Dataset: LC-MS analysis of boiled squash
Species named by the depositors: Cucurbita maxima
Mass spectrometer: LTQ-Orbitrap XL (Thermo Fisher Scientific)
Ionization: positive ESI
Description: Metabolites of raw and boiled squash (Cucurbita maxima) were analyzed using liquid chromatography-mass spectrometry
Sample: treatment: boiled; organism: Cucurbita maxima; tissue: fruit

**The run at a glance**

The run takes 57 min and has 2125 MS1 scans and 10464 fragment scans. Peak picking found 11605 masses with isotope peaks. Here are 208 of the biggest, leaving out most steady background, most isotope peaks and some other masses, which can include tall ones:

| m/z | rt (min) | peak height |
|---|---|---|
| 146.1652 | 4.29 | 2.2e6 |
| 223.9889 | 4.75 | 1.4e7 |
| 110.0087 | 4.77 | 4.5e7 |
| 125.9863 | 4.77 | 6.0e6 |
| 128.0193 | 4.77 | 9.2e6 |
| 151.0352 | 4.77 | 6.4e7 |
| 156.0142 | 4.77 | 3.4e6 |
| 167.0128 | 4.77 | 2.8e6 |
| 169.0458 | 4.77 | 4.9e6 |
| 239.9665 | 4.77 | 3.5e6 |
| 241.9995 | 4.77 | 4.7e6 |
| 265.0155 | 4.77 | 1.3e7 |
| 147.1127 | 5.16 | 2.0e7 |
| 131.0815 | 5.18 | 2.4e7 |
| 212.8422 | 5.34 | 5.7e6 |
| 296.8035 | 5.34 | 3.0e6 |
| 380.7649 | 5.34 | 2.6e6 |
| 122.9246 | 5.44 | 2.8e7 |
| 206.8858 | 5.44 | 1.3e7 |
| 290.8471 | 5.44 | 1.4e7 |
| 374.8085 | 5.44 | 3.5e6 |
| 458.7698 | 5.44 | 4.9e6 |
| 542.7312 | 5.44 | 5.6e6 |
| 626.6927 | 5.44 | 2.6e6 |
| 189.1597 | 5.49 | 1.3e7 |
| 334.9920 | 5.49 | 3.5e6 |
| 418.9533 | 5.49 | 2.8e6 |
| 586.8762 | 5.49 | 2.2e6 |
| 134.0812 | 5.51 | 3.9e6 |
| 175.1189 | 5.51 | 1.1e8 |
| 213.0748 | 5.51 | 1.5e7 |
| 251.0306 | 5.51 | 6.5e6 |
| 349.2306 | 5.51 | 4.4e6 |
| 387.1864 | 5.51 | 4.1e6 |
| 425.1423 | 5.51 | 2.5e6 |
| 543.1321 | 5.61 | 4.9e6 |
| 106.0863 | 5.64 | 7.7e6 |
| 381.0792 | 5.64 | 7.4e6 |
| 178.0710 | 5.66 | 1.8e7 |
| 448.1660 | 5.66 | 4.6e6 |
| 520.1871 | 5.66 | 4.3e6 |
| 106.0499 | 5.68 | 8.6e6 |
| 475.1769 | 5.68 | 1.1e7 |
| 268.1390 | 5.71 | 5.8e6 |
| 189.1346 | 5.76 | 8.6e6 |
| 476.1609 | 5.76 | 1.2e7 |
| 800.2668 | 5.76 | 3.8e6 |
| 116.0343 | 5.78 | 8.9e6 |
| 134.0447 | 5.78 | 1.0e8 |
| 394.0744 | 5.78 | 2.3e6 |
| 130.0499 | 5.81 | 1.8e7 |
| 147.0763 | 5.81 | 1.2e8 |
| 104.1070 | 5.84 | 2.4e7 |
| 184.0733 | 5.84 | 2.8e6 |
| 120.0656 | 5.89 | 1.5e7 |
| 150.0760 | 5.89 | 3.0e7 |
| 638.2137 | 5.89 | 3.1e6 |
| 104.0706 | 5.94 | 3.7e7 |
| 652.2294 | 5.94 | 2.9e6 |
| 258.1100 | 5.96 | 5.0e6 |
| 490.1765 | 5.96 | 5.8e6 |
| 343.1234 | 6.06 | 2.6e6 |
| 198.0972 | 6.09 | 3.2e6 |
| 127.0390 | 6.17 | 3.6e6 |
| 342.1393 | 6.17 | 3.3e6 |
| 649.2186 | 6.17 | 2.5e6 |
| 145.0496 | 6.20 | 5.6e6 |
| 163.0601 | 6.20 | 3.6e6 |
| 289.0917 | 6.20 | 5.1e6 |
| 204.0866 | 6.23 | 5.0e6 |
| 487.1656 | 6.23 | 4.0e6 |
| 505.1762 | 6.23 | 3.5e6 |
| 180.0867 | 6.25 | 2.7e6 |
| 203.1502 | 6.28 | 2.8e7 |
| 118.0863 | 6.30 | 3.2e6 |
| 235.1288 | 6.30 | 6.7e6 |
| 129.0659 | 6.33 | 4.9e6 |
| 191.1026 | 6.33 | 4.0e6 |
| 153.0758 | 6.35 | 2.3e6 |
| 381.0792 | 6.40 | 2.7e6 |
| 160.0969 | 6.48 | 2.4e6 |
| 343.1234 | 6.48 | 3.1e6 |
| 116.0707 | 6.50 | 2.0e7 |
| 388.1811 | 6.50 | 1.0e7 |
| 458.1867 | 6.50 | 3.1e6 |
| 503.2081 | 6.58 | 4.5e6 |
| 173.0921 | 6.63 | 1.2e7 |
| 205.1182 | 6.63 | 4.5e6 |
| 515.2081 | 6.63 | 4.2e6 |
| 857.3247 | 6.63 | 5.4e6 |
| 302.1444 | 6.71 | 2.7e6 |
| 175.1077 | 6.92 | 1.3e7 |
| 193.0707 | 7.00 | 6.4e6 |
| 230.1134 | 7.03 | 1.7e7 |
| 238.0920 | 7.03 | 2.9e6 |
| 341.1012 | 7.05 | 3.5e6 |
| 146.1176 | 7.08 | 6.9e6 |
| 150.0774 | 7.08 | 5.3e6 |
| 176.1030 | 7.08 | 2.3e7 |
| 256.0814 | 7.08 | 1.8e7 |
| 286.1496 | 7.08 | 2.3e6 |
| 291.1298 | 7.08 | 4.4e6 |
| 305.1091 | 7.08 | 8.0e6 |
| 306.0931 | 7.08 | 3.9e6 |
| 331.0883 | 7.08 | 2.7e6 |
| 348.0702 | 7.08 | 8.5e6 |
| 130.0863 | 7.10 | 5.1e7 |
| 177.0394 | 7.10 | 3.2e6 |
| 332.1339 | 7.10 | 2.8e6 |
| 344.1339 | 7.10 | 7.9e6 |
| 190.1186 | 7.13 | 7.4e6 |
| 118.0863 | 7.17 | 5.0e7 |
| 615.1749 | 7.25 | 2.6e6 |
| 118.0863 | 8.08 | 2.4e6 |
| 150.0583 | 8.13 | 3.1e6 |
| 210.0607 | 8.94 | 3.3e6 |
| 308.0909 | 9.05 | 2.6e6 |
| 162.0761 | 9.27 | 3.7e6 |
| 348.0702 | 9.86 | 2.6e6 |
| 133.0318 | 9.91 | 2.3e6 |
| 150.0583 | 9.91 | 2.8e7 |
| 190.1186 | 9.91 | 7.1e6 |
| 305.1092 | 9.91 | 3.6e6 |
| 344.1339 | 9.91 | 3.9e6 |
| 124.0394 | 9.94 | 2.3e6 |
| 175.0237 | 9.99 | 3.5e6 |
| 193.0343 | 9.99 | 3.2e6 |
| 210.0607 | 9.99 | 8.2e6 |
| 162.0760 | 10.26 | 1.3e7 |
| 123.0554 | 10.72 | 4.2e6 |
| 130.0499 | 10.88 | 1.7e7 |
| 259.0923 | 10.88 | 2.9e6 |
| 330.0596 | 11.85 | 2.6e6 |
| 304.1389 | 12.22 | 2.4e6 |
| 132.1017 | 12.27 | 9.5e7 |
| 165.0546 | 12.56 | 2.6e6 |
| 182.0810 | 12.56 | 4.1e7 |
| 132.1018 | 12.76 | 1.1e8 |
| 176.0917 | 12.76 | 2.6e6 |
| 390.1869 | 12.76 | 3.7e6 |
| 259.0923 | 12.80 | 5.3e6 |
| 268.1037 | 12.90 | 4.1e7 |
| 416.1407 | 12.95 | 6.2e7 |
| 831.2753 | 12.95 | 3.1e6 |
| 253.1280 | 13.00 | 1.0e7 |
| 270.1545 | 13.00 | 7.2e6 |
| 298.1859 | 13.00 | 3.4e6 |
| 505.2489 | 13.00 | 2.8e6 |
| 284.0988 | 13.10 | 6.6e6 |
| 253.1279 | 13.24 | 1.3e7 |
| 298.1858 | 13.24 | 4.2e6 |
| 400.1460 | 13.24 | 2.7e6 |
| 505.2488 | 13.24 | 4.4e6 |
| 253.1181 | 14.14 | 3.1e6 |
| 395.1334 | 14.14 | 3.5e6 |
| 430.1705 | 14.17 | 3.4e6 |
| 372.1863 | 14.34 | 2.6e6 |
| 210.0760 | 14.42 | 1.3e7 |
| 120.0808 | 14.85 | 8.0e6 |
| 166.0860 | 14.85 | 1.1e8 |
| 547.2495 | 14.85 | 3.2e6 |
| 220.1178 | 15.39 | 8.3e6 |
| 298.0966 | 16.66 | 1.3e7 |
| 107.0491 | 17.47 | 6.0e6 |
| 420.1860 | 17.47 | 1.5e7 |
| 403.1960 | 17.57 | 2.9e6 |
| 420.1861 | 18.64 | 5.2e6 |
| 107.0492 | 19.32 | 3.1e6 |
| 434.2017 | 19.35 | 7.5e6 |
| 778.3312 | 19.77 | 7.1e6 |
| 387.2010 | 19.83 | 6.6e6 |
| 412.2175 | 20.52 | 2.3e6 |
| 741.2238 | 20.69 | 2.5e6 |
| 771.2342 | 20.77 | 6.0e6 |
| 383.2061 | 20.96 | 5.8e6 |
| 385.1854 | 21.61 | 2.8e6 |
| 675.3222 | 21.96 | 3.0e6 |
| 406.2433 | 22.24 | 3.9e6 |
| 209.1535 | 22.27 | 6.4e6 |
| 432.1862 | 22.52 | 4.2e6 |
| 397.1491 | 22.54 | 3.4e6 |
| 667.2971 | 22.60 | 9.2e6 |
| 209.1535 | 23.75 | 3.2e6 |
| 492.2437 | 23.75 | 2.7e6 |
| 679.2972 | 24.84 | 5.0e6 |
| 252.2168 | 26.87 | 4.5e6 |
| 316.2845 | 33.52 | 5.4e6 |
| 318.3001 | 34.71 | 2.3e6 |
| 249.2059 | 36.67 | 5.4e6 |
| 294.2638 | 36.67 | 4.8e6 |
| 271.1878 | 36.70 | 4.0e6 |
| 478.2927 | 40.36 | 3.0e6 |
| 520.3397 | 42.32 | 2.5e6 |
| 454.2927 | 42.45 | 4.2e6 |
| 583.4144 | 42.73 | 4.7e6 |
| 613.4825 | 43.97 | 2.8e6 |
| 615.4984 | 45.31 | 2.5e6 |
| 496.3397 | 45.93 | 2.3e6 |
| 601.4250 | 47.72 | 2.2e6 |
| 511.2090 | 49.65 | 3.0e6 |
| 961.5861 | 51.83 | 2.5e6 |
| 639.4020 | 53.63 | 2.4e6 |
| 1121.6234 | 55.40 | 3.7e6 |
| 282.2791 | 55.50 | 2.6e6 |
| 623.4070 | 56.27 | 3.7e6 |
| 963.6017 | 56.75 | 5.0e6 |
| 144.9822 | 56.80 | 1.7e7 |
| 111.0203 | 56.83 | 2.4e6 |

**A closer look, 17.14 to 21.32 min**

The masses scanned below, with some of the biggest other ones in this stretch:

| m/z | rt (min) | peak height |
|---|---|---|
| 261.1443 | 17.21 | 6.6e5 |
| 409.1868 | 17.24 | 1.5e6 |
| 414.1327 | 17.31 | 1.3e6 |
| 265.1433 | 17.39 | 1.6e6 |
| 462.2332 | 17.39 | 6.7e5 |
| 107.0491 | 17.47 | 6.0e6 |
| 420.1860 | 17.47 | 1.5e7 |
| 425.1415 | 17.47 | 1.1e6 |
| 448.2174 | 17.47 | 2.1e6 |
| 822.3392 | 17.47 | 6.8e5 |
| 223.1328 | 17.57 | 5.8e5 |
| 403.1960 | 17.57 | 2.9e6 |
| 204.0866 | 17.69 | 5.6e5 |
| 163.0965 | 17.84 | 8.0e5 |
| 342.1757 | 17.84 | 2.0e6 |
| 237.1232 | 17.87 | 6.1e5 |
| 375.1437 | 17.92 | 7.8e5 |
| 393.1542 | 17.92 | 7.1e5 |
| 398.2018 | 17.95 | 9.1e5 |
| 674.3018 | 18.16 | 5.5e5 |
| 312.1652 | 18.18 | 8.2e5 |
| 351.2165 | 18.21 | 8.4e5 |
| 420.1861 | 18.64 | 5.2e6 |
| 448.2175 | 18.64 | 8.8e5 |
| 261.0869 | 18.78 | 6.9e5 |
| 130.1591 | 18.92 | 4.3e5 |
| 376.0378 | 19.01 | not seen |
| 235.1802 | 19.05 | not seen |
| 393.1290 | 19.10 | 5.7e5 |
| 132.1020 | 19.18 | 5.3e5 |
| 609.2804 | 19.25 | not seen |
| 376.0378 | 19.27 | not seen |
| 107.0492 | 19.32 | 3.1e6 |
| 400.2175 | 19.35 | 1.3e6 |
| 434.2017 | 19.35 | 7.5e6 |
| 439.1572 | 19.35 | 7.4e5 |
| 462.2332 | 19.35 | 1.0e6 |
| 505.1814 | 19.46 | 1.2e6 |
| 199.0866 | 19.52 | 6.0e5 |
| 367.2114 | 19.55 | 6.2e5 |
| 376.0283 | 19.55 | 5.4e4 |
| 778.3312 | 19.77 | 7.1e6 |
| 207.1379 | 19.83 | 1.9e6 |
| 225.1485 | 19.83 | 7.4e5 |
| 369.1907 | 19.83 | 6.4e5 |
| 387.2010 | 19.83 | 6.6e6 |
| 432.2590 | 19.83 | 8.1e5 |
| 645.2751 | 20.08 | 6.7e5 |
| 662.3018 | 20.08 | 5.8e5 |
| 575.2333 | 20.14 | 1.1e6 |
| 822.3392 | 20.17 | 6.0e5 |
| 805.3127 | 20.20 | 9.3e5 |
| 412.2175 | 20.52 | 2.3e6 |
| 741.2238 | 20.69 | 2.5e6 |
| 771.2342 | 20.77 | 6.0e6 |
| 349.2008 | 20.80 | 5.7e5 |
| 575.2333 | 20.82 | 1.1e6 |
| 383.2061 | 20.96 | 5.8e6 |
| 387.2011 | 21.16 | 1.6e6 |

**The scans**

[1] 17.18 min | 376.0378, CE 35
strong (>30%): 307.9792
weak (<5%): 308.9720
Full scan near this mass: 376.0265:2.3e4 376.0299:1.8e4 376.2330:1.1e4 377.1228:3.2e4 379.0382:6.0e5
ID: Best ion formula, uncertain: C15H17Cl3N3O2+. A better scan would help confirm this.

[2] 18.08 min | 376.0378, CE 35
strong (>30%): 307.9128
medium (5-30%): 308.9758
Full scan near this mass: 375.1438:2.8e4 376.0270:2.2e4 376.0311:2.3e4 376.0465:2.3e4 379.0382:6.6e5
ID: Reads as inorganic or metal-containing ion. A better scan would help confirm this. Confidence 0.78.

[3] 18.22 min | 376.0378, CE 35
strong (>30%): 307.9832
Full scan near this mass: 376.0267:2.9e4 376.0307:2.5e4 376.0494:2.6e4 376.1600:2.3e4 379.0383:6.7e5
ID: Best ion formula, uncertain: C15H17Cl3N3O2+. A better scan would help confirm this. Much of the strong signal is not assigned to this ion.

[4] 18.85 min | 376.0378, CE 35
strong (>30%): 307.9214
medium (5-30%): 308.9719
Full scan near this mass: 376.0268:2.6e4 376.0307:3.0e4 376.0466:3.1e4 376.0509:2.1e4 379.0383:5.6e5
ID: Best ion formula, uncertain: C15H17Cl3N3O2+. A better scan would help confirm this. Much of the strong signal is not assigned to this ion.

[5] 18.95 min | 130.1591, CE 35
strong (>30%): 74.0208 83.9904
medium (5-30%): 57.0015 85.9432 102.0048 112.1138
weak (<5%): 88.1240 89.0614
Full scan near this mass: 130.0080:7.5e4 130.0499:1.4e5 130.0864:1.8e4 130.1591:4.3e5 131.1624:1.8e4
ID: Best ion formula, uncertain: C8H20N+. Much of the strong signal is not assigned to this ion.

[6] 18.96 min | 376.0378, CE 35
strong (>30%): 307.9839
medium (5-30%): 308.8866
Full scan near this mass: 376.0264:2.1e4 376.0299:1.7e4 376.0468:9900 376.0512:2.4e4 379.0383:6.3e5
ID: Reads as inorganic or metal-containing ion. A better scan would help confirm this. Confidence 0.77.

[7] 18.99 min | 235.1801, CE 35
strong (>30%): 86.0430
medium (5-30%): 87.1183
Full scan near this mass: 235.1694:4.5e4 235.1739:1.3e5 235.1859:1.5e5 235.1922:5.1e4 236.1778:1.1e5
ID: Best ion formula, uncertain: C14H23N2O+. Much of the strong signal is not assigned to this ion.

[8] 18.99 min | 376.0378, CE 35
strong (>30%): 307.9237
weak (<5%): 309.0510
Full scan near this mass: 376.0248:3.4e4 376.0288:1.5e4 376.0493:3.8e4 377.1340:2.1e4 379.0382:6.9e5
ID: Reads as inorganic or metal-containing ion. A better scan would help confirm this. Confidence 0.78.

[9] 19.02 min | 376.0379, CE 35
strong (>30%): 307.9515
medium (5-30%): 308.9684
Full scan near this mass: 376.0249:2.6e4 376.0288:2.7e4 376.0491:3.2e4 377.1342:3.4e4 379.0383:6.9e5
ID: Reads as inorganic or metal-containing ion. A better scan would help confirm this. Confidence 0.78.

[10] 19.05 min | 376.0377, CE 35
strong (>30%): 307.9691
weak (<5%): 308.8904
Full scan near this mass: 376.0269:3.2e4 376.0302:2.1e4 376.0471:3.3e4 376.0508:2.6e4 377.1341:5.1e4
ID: Reads as inorganic or metal-containing ion. A better scan would help confirm this. Confidence 0.78.

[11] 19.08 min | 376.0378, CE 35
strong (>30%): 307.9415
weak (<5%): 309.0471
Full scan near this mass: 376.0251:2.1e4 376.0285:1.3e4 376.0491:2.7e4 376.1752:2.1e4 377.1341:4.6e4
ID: Reads as inorganic or metal-containing ion. A better scan would help confirm this. Confidence 0.78.

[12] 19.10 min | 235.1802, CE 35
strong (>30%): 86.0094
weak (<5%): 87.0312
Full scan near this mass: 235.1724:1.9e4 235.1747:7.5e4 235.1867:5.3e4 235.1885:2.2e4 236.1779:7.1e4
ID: Best ion formula, uncertain: C14H23N2O+. Much of the strong signal is not assigned to this ion.

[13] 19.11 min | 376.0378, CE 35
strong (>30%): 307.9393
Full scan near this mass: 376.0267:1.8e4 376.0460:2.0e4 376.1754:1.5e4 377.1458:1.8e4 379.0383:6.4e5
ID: Reads as inorganic or metal-containing ion. A better scan would help confirm this. Confidence 0.78.

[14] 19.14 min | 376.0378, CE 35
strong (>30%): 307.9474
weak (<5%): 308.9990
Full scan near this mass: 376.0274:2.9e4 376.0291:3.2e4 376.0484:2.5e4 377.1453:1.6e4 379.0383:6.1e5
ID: Reads as inorganic or metal-containing ion. A better scan would help confirm this. Confidence 0.78.

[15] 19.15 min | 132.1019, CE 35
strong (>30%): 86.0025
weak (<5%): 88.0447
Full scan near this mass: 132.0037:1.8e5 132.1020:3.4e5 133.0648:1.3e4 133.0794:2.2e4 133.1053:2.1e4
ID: Composition C6H14NO2+; not identified further. Much of the strong signal is not assigned to this ion.

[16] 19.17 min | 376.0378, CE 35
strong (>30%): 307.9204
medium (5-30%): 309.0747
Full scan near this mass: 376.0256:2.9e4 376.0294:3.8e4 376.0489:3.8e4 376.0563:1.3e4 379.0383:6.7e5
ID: Reads as inorganic or metal-containing ion. A better scan would help confirm this. Confidence 0.78.

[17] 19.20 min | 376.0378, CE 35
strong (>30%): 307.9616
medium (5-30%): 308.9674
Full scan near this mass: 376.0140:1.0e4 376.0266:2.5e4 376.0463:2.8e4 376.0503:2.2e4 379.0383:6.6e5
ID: Reads as inorganic or metal-containing ion. A better scan would help confirm this. Confidence 0.78.

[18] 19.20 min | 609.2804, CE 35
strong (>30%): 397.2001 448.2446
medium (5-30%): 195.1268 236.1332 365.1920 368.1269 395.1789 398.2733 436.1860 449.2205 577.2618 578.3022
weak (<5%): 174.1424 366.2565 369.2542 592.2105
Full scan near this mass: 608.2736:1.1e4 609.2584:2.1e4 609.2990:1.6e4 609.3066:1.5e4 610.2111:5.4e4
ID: Best ion formula, uncertain: C33H41N2O9+. A better scan would help confirm this. Confidence 0.87.
Candidates for C33H40N2O9 [M+H]+, with the chance of each:
  Reserpine, COC(=O)C1C2CC3c4[nH]c5cc(OC)ccc5c4CCN3CC2CC(OC(=O)c2cc(OC)c(OC)c(OC)c2)C1OC: 0.26
  Methoserpidine, COC(=O)C1C2CC3c4[nH]c5ccc(OC)cc5c4CCN3CC2CC(OC(=O)c2cc(OC)c(OC)c(OC)c2)C1OC: 0.15
  other: 0.59
Peak assignments:
  395.1789 C19H27N2O7+

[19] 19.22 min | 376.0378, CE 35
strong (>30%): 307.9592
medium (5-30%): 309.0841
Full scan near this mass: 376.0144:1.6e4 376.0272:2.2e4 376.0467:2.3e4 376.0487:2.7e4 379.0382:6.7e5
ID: Reads as inorganic or metal-containing ion. A better scan would help confirm this. Confidence 0.78.

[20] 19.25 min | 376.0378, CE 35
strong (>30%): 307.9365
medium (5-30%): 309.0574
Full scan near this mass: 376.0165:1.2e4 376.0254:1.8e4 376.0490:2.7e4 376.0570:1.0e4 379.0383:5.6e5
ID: Reads as inorganic or metal-containing ion. A better scan would help confirm this. Confidence 0.78.

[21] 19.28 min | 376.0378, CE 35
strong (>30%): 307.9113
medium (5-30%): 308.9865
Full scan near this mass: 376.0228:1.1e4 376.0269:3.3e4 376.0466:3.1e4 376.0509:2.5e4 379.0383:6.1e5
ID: Reads as inorganic or metal-containing ion. A better scan would help confirm this. Confidence 0.78.

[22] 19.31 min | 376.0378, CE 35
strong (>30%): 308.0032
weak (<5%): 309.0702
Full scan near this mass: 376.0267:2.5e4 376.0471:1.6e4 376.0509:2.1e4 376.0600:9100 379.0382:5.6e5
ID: Reads as inorganic or metal-containing ion. A better scan would help confirm this. Confidence 0.78.

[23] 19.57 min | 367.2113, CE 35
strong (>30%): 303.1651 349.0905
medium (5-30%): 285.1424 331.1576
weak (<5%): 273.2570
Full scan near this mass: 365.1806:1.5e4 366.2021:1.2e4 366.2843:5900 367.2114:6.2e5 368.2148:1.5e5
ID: Best ion formula, uncertain: C20H31O6+. The call may need more than this one scan. Much of the strong signal is not assigned to this ion.

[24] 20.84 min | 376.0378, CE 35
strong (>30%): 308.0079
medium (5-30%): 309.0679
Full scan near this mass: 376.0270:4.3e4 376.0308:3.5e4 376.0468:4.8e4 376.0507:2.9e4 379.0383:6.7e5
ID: Best ion formula, uncertain: C15H17Cl3N3O2+. A better scan would help confirm this. Much of the strong signal is not assigned to this ion.

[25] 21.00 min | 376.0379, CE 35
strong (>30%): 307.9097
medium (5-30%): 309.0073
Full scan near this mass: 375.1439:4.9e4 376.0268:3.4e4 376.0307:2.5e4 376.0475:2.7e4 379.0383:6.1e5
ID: Best ion formula, uncertain: C15H17Cl3N3O2+. A better scan would help confirm this. Much of the strong signal is not assigned to this ion.

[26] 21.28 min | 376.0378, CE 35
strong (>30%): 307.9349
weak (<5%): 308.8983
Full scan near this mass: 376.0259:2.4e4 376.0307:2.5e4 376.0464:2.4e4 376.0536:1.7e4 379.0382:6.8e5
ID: Best ion formula, uncertain: C15H17Cl3N3O2+. A better scan would help confirm this. Much of the strong signal is not assigned to this ion.

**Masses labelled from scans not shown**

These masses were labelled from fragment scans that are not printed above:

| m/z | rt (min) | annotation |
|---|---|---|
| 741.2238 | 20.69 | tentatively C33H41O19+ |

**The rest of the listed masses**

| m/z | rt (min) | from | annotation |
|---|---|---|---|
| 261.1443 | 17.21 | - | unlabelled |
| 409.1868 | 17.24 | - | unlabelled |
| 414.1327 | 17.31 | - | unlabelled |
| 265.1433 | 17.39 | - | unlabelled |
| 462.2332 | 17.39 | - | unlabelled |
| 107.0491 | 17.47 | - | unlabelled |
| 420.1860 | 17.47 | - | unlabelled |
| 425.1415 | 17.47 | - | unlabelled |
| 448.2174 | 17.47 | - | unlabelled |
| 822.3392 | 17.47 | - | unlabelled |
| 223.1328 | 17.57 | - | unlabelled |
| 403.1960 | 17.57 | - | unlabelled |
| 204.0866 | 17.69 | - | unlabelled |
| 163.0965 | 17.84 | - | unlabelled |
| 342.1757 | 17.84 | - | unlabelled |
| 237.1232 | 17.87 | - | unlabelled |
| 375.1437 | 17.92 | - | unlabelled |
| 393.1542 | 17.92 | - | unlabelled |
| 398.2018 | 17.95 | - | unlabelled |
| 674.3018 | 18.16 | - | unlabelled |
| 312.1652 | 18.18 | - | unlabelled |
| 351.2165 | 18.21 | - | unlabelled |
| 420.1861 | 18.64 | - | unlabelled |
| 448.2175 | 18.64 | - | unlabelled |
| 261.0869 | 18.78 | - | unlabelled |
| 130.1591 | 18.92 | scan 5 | tentatively C8H20N+ (the spectrum may be mixed) |
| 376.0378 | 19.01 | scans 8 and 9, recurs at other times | probably an inorganic or metal-containing ion (not in the survey scan, so doubtful) (perhaps background, or a peak's tail) |
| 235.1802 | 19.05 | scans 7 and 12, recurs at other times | tentatively C14H23N2O+ (the spectrum may be mixed) (not in the survey scan, so doubtful) (perhaps background, or a peak's tail) |
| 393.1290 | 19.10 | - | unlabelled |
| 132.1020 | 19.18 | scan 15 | probably C6H14NO2+ (the spectrum may be mixed) |
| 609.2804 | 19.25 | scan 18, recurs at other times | tentatively C33H41N2O9+ (not in the survey scan, so doubtful) (perhaps background, or a peak's tail) |
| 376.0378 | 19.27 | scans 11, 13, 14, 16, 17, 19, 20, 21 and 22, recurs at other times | probably an inorganic or metal-containing ion (not in the survey scan, so doubtful) (perhaps background, or a peak's tail) |
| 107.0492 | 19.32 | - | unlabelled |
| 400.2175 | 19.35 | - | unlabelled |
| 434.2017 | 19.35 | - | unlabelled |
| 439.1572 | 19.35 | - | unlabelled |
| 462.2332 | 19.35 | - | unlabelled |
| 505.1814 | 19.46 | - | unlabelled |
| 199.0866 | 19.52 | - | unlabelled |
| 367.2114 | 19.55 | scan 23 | tentatively C20H31O6+ (the spectrum may be mixed) |
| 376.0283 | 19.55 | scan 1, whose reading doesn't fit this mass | unlabelled |
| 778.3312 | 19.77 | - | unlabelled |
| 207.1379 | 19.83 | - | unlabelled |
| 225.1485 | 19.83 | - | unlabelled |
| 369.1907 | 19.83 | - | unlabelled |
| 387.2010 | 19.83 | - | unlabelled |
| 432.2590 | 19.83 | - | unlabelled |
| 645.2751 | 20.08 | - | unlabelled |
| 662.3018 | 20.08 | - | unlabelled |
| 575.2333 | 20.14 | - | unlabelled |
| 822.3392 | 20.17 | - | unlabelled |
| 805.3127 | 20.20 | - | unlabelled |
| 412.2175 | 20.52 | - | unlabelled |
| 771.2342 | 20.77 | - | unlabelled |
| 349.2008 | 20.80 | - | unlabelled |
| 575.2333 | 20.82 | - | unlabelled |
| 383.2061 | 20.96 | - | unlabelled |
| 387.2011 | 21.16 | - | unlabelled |